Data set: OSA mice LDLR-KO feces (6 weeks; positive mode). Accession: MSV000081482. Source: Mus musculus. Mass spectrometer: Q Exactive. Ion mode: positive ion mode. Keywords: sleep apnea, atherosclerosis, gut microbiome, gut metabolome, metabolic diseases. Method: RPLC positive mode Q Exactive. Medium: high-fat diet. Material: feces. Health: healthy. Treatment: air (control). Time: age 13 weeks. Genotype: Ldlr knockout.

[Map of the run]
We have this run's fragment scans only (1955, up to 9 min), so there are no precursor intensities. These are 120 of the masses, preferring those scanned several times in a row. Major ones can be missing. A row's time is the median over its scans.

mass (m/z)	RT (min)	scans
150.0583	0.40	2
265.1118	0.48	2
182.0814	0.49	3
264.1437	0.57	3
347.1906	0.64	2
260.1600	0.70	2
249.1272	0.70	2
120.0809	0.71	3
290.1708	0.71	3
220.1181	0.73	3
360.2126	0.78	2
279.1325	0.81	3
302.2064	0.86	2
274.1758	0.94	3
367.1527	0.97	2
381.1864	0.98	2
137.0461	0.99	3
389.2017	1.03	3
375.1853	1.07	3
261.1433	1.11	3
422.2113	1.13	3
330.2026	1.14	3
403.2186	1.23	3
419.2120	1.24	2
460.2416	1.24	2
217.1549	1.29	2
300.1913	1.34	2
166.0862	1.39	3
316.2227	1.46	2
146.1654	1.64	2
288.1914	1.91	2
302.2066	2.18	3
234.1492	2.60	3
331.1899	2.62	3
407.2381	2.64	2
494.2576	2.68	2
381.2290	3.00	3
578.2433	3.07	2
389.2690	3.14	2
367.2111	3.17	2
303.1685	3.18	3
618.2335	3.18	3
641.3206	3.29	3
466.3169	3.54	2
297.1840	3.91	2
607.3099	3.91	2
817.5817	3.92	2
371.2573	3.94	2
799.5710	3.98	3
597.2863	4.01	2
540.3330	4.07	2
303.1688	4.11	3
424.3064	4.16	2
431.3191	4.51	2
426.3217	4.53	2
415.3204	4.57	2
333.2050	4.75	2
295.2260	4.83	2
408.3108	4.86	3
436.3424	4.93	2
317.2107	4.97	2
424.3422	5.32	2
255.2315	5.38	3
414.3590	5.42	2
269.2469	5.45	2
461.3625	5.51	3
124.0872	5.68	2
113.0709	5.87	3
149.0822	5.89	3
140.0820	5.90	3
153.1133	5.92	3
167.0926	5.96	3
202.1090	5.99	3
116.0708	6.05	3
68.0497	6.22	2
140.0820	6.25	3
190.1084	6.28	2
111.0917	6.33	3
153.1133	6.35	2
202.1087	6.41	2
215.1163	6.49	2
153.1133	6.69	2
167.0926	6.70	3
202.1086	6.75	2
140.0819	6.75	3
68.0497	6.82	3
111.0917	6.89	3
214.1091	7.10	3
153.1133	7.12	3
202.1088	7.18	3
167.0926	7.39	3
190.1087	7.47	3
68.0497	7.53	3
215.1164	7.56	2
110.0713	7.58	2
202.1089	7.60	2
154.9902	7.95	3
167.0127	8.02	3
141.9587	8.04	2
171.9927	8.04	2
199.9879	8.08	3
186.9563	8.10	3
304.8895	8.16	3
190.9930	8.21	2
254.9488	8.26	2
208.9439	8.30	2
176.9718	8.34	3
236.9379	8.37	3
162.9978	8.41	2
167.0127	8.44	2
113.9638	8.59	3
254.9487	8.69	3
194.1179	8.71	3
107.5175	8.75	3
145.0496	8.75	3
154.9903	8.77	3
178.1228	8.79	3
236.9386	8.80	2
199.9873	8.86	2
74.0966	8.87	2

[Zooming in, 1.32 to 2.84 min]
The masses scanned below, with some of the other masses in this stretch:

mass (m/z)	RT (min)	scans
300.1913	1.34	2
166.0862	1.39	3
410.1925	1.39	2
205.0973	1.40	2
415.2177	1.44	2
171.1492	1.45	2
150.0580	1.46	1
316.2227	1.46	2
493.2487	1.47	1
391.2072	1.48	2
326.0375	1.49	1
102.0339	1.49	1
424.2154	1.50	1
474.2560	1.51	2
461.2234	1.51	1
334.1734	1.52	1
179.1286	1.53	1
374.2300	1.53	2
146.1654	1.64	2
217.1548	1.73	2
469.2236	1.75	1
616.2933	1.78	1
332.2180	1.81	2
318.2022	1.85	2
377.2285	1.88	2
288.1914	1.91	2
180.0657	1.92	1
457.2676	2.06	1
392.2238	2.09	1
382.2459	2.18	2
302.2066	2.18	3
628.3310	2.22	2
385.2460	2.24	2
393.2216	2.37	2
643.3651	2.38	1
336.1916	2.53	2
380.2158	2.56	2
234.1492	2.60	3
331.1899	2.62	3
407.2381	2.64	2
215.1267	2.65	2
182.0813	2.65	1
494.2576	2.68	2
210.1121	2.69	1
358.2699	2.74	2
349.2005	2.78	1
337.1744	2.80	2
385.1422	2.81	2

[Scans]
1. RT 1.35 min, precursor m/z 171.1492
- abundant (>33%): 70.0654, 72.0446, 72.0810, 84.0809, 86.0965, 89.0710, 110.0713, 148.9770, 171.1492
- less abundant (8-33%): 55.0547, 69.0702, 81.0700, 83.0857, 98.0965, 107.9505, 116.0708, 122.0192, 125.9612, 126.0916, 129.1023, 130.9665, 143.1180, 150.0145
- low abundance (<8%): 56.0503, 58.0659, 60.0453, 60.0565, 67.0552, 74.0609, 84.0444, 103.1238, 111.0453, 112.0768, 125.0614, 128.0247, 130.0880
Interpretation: Likely formula C9H18N2O ([M+H]+, ion C9H19N2O+).
Peak assignments:
  171.1492: precursor
  143.1180: C7H15N2O+ (C2H4 lost)
  129.1023: C6H13N2O+ (C3H6 lost)
  126.0916: C7H12NO+ (C2H7N lost)
  103.1238: C5H15N2+ (C4H4O lost)
  98.0965: C6H12N+ (C3H7NO lost)
  89.0710: C3H9N2O+ (C6H10 lost)
  86.0965: C5H12N+ (C4H7NO lost)
  84.0809: C5H10N+ (C4H9NO lost)
  84.0444: C4H6NO+ (C5H13N lost)
  83.0857: C6H11+ (C3H8N2O lost)
  81.0700: C6H9+ (C3H10N2O lost)
  74.0609: C3H8NO+ (C6H11N lost)
  72.0810: C4H10N+ (C5H9NO lost)
  72.0446: C3H6NO+ (C6H13N lost)
  70.0654: C4H8N+
  69.0702: C5H9+
  67.0552: C5H7+
  60.0453: C2H6NO+
  58.0659: C3H8N+
  56.0503: C3H6N+
  55.0547: C4H7+

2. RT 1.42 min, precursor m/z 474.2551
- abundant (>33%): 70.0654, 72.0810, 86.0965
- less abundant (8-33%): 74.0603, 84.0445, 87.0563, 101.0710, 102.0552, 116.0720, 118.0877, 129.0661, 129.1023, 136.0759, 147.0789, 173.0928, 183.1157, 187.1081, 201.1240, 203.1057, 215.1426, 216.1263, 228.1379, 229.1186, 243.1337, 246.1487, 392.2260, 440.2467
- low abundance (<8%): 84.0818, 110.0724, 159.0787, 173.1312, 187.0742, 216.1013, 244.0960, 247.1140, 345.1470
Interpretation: Best ion formula, uncertain: C20H36N5O8+. This scan alone may not settle the call.
Peak assignments:
  392.2260: C18H34NO8+ (C2H2N4 lost)
  345.1470: C18H21N2O5+
  246.1487: C15H20NO2+
  244.0960: C14H14NO3+
  243.1337: C11H19N2O4+
  229.1186: C10H17N2O4+
  228.1379: C15H18NO+
  216.1263: C13H16N2O+•
  216.1013: C13H14NO2+
  215.1426: C15H19O+
  203.1057: C13H15O2+
  201.1240: C9H17N2O3+
  187.1081: C8H15N2O3+
  183.1157: C14H15+
  173.0928: C7H13N2O3+
  147.0789: C8H9N3+•
  136.0759: C8H10NO+
  129.1023: C6H13N2O+
  129.0661: C5H9N2O2+
  102.0552: C4H8NO2+
  101.0710: C4H9N2O+
  87.0563: C3H7N2O+
  86.0965: C5H12N+
  84.0818: C5H10N+
  84.0445: C4H6NO+
  74.0603: C3H8NO+
  72.0810: C4H10N+
  70.0654: C4H8N+

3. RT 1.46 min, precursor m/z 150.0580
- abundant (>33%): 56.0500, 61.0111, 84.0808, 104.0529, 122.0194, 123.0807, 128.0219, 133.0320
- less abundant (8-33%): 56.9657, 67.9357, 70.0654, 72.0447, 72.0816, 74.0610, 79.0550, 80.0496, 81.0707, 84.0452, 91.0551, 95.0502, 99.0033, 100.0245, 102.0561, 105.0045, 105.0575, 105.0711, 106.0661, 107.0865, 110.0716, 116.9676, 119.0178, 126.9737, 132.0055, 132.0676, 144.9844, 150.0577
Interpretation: Tentatively Methionine, CSCCC(N)C(=O)O (C5H11NO2S, [M+H]+).
Candidates for C5H11NO2S [M+H]+, with the chance of each:
  Methionine, CSCCC(N)C(=O)O: 67%
  other: 33%
Peak assignments:
  150.0577: precursor
  133.0320: C5H9O2S+ (NH3 lost)
  104.0529: C4H10NS+ (CH2O2 lost)
  102.0561: C4H8NO2+ (CH4S lost)
  84.0808: C5H10N+ (H2O2S lost)
  84.0452: C4H6NO+
  80.0496: C5H6N+
  74.0610: C3H8NO+ (C2H4OS lost)
  72.0816: C4H10N+ (CH2O2S lost)
  72.0447: C3H6NO+ (C2H6OS lost)
  70.0654: C4H8N+ (CH4O2S lost)
  61.0111: C2H5S+ (C3H7NO2 lost)
  56.0500: C3H6N+ (C2H6O2S lost)

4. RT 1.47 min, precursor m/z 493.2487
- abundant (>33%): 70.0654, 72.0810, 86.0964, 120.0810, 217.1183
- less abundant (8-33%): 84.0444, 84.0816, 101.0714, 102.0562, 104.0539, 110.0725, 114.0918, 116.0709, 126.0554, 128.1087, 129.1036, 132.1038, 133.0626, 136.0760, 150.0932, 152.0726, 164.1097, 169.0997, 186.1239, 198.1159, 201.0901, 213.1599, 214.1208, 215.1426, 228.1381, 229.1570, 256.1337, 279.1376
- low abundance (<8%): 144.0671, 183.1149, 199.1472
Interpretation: Candidate ion formulas, none certain: C32H33N2O3+, score 0.09. Low-mass fragments fit 120.0810 C8H10N+, 116.0709 C5H10NO2+, 114.0918 C6H12NO+, 101.0714 C4H9N2O+, 86.0964 C5H12N+, 84.0816 C5H10N+, 84.0444 C4H6NO+, 72.0810 C4H10N+, 70.0654 C4H8N+.

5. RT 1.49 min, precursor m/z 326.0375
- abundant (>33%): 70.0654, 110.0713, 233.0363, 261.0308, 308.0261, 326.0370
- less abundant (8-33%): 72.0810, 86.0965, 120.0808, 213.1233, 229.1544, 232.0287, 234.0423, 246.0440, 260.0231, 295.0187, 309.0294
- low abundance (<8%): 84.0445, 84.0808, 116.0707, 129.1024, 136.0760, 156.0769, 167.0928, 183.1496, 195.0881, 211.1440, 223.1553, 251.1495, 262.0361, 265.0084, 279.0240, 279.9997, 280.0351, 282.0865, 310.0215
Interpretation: Likely Urothion, CSc1c(C(O)CO)sc2nc3nc(N)[nH]c(=O)c3nc12 (C11H11N5O3S2, [M+H]+). Likely class: Pteridines and derivatives.
Candidates for C11H11N5O3S2 [M+H]+, with the chance of each:
  Urothion, CSc1c(C(O)CO)sc2nc3nc(N)[nH]c(=O)c3nc12: 76%
  other: 24%
Peak assignments:
  326.0370: precursor
  308.0261: C11H10N5O2S2+ (H2O lost)
  295.0187: C10H9N5O2S2+•
  279.0240: C10H9N5OS2+•
  261.0308: C10H7N5O2S+•
  260.0231: C10H6N5O2S+
  246.0440: C10H8N5OS+ (CH4O2S lost)
  232.0287: C9H6N5OS+ (C2H6O2S lost)
  195.0881: C8H11N4O2+
  136.0760: C8H10NO+
  120.0808: C8H10N+
  110.0713: C5H8N3+
  84.0445: C4H6NO+
  70.0654: C4H8N+

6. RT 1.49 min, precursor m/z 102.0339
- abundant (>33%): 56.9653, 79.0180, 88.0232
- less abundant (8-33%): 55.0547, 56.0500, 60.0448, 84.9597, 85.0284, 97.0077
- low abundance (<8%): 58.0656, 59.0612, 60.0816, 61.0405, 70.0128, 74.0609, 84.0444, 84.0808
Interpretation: Unassigned.

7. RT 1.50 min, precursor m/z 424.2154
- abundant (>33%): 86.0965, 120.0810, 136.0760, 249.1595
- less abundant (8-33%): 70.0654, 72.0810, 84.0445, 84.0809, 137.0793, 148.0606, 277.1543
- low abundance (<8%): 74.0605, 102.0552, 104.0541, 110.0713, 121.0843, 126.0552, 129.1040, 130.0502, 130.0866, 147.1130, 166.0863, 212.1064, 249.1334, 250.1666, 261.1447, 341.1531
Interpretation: Low-mass fragments fit 130.0502 C5H8NO3+, 120.0810 C8H10N+, 86.0965 C5H12N+, 84.0809 C5H10N+, 84.0445 C4H6NO+, 74.0605 C3H8NO+, 72.0810 C4H10N+, 70.0654 C4H8N+.

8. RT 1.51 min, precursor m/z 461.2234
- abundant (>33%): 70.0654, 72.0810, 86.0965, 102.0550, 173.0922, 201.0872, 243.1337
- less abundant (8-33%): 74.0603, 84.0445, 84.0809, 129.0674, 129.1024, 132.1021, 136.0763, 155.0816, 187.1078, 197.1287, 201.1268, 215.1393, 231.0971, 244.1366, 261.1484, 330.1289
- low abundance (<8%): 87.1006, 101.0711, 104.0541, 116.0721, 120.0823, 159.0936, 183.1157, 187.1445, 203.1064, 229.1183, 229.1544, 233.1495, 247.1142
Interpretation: Likely formula C19H32N4O9 ([M+H]+, ion C19H33N4O9+). Likely class: Polypeptides. This scan alone may not settle the call.
Peak assignments:
  330.1289: C13H20N3O7+
  261.1484: C16H21O3+
  243.1337: C11H19N2O4+
  233.1495: C10H21N2O4+
  231.0971: C9H15N2O5+
  229.1544: C11H21N2O3+
  229.1183: C10H17N2O4+
  215.1393: C10H19N2O3+
  203.1064: C13H15O2+
  201.1268: C14H17O+
  201.0872: C8H13N2O4+
  197.1287: C10H17N2O2+
  187.1445: C9H19N2O2+
  187.1078: C8H15N2O3+
  183.1157: C14H15+
  173.0922: C7H13N2O3+
  155.0816: C7H11N2O2+
  136.0763: C8H10NO+
  132.1021: C6H14NO2+
  129.1024: C6H13N2O+
  102.0550: C4H8NO2+
  101.0711: C4H9N2O+
  86.0965: C5H12N+
  84.0809: C5H10N+
  84.0445: C4H6NO+
  74.0603: C3H8NO+
  72.0810: C4H10N+
  70.0654: C4H8N+

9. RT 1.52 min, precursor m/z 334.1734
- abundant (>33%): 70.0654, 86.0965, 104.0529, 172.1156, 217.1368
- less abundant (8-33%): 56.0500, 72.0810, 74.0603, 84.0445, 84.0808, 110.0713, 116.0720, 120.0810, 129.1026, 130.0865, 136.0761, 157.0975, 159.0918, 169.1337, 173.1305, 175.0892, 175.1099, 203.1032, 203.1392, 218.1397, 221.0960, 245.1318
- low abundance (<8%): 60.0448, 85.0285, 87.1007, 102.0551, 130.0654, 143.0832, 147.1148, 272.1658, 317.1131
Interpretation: Low-mass fragments fit 130.0654 C9H8N+, 120.0810 C8H10N+, 102.0551 C4H8NO2+, 86.0965 C5H12N+, 85.0285 C4H5O2+, 84.0808 C5H10N+, 84.0445 C4H6NO+, 74.0603 C3H8NO+, 72.0810 C4H10N+, 70.0654 C4H8N+, 60.0448 C2H6NO+, 56.0500 C3H6N+.

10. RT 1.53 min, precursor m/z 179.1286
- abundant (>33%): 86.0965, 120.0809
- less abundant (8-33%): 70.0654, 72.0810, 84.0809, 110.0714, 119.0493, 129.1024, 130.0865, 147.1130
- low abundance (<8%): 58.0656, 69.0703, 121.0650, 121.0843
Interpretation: Candidate ion formulas, none certain: C9H15N4+, score 0.44. Low-mass fragments fit 120.0809 C8H10N+, 86.0965 C5H12N+, 84.0809 C5H10N+, 72.0810 C4H10N+, 70.0654 C4H8N+.

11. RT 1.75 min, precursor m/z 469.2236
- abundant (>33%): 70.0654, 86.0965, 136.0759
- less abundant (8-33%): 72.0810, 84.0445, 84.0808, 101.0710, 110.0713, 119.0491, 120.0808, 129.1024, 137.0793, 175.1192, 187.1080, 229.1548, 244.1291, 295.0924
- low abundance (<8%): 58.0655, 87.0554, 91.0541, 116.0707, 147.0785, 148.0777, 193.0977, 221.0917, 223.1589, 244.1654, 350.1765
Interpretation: Low-mass fragments fit 120.0808 C8H10N+, 116.0707 C5H10NO2+, 101.0710 C4H9N2O+, 91.0541 C7H7+, 87.0554 C3H7N2O+, 86.0965 C5H12N+, 84.0808 C5H10N+, 84.0445 C4H6NO+, 72.0810 C4H10N+, 70.0654 C4H8N+, 58.0655 C3H8N+.

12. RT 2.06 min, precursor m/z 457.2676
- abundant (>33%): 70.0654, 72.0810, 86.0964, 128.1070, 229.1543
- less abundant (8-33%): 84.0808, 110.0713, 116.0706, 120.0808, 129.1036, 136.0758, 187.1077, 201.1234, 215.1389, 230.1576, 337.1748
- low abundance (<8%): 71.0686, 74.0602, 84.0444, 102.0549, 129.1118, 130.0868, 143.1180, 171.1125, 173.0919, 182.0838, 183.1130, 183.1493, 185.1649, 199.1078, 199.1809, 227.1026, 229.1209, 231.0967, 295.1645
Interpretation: Likely formula C21H36N4O7 ([M+H]+, ion C21H37N4O7+). This scan alone may not settle the call.
Peak assignments:
  337.1748: C17H25N2O5+
  295.1645: C15H23N2O4+
  231.0967: C9H15N2O5+
  229.1543: C11H21N2O3+
  227.1026: C10H15N2O4+
  215.1389: C10H19N2O3+
  201.1234: C9H17N2O3+
  199.1809: C11H23N2O+
  199.1078: C9H15N2O3+
  187.1077: C8H15N2O3+
  185.1649: C10H21N2O+
  183.1493: C10H19N2O+
  183.1130: C9H15N2O2+
  173.0919: C7H13N2O3+
  171.1125: C8H15N2O2+
  143.1180: C7H15N2O+
  136.0758: C8H10NO+
  130.0868: C6H12NO2+
  128.1070: C7H14NO+
  120.0808: C8H10N+
  116.0706: C5H10NO2+
  110.0713: C5H8N3+
  102.0549: C4H8NO2+
  86.0964: C5H12N+
  84.0808: C5H10N+
  84.0444: C4H6NO+
  74.0602: C3H8NO+
  72.0810: C4H10N+
  70.0654: C4H8N+

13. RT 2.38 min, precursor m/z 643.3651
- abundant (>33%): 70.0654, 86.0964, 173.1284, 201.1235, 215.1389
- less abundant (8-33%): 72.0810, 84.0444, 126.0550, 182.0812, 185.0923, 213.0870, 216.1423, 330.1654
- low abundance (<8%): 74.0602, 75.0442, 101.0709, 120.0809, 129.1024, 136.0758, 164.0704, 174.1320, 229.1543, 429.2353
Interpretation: Best ion formula, uncertain: C29H51N6O10+.
Candidates for C29H50N6O10 [M+H]+, with the chance of each:
  CCCC(CO)NC(=O)C1CCCN1C(=O)C(NC(=O)C(NC(=O)C(CC(=O)O)NC(=O)C(N)CC(=O)O)C(C)CC)C(C)C: 12%
  CCC(NC(=O)CCC(N)C(=O)O)C(=O)NC(C(=O)NC(C(=O)N1CCCC1C(=O)NC(C(=O)O)C(C)C)C(C)CC)C(C)O (in silico): 5%
  CCC(C)C(NC(=O)C(CC(=O)O)NC(=O)C(N)CO)C(=O)NC(C(=O)N1CCCC1C(=O)NC(C(=O)O)C(C)C)C(C)CC (in silico): 3%
  other: 80%
Peak assignments:
  429.2353: C19H33N4O7+
  330.1654: C14H24N3O6+
  229.1543: C11H21N2O3+
  215.1389: C10H19N2O3+
  201.1235: C9H17N2O3+
  185.0923: C8H13N2O3+
  182.0812: C9H12NO3+
  173.1284: C8H17N2O2+
  164.0704: C9H10NO2+
  136.0758: C8H10NO+
  129.1024: C6H13N2O+
  126.0550: C6H8NO2+
  120.0809: C8H10N+
  101.0709: C4H9N2O+
  86.0964: C5H12N+
  84.0444: C4H6NO+
  75.0442: C3H7O2+
  74.0602: C3H8NO+
  72.0810: C4H10N+
  70.0654: C4H8N+

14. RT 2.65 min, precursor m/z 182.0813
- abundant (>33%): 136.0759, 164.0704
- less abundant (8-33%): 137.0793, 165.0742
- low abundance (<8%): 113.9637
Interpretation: Ion formula C9H12NO3+; adduct and structure open.
Peak assignments:
  164.0704: C9H10NO2+ (H2O lost)
  136.0759: C8H10NO+ (CH2O2 lost)

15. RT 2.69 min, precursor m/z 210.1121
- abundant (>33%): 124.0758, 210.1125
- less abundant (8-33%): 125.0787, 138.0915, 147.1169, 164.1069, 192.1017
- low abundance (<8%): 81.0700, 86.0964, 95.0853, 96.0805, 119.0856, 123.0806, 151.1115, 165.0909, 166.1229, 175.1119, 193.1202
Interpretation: Likely formula C11H15NO3 ([M+H]+, ion C11H16NO3+).
Peak assignments:
  210.1125: precursor
  192.1017: C11H14NO2+ (H2O lost)
  166.1229: C10H16NO+ (CO2 lost)
  165.0909: C10H13O2+ (CH3NO lost)
  164.1069: C10H14NO+ (CH2O2 lost)
  151.1115: C10H15O+ (CHNO2 lost)
  138.0915: C8H12NO+ (C3H4O2 lost)
  124.0758: C7H10NO+ (C4H6O2 lost)
  123.0806: C8H11O+ (C3H5NO2 lost)
  119.0856: C9H11+ (C2H5NO3 lost)
  96.0805: C6H10N+
  95.0853: C7H11+
  86.0964: C5H12N+
  81.0700: C6H9+

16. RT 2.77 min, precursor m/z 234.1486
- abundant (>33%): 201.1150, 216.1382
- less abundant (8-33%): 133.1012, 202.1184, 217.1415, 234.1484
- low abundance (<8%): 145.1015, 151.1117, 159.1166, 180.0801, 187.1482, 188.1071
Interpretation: Ion formula C14H20NO2+; adduct and structure open.
Peak assignments:
  234.1484: precursor
  216.1382: C14H18NO+ (H2O lost)
  201.1150: C13H15NO+•
  188.1071: C12H14NO+ (C2H6O lost)
  159.1166: C12H15+ (C2H5NO2 lost)
  151.1117: C10H15O+ (C4H5NO lost)
  145.1015: C11H13+ (C3H7NO2 lost)
  133.1012: C10H13+

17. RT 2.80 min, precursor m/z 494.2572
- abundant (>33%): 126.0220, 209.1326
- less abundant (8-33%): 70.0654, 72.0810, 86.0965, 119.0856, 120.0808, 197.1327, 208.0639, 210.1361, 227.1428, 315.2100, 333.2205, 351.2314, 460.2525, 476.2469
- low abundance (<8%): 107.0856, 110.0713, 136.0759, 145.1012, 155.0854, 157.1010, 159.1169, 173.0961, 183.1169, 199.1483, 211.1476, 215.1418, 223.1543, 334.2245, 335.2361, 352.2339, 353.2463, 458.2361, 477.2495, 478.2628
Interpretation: Ion formula C26H40NO6S+; adduct and structure open. Likely class: Steroids and steroid derivatives.
Peak assignments:
  476.2469: C26H38NO5S+ (H2O lost)
  458.2361: C26H36NO4S+ (2 H2O lost)
  353.2463: C24H33O2+
  351.2314: C24H31O2+
  335.2361: C24H31O+
  333.2205: C24H29O+
  315.2100: C24H27+
  227.1428: C16H19O+
  223.1543: C10H23O5+
  215.1418: C15H19O+
  211.1476: C16H19+
  209.1326: C16H17+
  208.0639: C7H14NO4S+
  199.1483: C15H19+
  197.1327: C15H17+
  183.1169: C14H15+
  173.0961: C12H13O+
  159.1169: C12H15+
  157.1010: C12H13+
  155.0854: C12H11+
  145.1012: C11H13+
  136.0759: C8H10NO+
  126.0220: C2H8NO3S+
  120.0808: C8H10N+
  119.0856: C9H11+
  107.0856: C8H11+
  86.0965: C5H12N+
  72.0810: C4H10N+
  70.0654: C4H8N+

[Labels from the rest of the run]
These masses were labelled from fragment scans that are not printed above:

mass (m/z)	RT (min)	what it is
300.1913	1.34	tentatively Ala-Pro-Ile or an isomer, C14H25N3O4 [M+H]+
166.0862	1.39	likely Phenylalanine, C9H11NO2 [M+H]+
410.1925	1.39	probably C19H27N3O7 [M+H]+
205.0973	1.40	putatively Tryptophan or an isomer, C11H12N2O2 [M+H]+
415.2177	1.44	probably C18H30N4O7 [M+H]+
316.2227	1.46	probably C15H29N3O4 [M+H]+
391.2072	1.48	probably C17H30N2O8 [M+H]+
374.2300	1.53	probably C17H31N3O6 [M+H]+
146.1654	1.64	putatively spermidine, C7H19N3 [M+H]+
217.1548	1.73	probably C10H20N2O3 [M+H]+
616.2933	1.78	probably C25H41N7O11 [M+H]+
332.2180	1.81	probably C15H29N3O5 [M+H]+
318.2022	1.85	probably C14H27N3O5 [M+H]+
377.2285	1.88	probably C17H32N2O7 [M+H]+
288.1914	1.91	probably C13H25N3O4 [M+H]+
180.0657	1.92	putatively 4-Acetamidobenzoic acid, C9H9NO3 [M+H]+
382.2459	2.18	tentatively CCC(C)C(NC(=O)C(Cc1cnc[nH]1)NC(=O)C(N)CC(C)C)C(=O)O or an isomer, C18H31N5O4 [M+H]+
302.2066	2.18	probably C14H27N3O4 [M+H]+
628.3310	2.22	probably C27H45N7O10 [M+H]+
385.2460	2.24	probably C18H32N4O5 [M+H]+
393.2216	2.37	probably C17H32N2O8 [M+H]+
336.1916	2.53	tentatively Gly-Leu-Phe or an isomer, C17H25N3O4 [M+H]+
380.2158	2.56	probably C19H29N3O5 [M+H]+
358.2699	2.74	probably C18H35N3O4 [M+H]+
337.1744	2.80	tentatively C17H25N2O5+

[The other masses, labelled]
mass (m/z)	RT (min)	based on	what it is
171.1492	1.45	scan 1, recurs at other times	probably C9H18N2O [M+H]+ (perhaps background, or a peak's tail)
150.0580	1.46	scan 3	tentatively Methionine, C5H11NO2S [M+H]+
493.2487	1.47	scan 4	no label
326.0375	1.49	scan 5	likely Urothion, C11H11N5O3S2 [M+H]+
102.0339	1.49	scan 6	no label
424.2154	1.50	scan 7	no label
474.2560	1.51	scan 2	tentatively C20H36N5O8+
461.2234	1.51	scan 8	probably C19H32N4O9 [M+H]+
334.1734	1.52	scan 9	no label
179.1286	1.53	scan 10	no label
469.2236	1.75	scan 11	no label
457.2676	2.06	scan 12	probably C21H36N4O7 [M+H]+
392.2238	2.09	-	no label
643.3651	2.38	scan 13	tentatively C29H51N6O10+
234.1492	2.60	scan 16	C14H20NO2+
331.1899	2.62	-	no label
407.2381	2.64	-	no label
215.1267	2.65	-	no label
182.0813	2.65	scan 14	C9H12NO3+
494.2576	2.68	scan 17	C26H40NO6S+
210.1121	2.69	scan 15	probably C11H15NO3 [M+H]+
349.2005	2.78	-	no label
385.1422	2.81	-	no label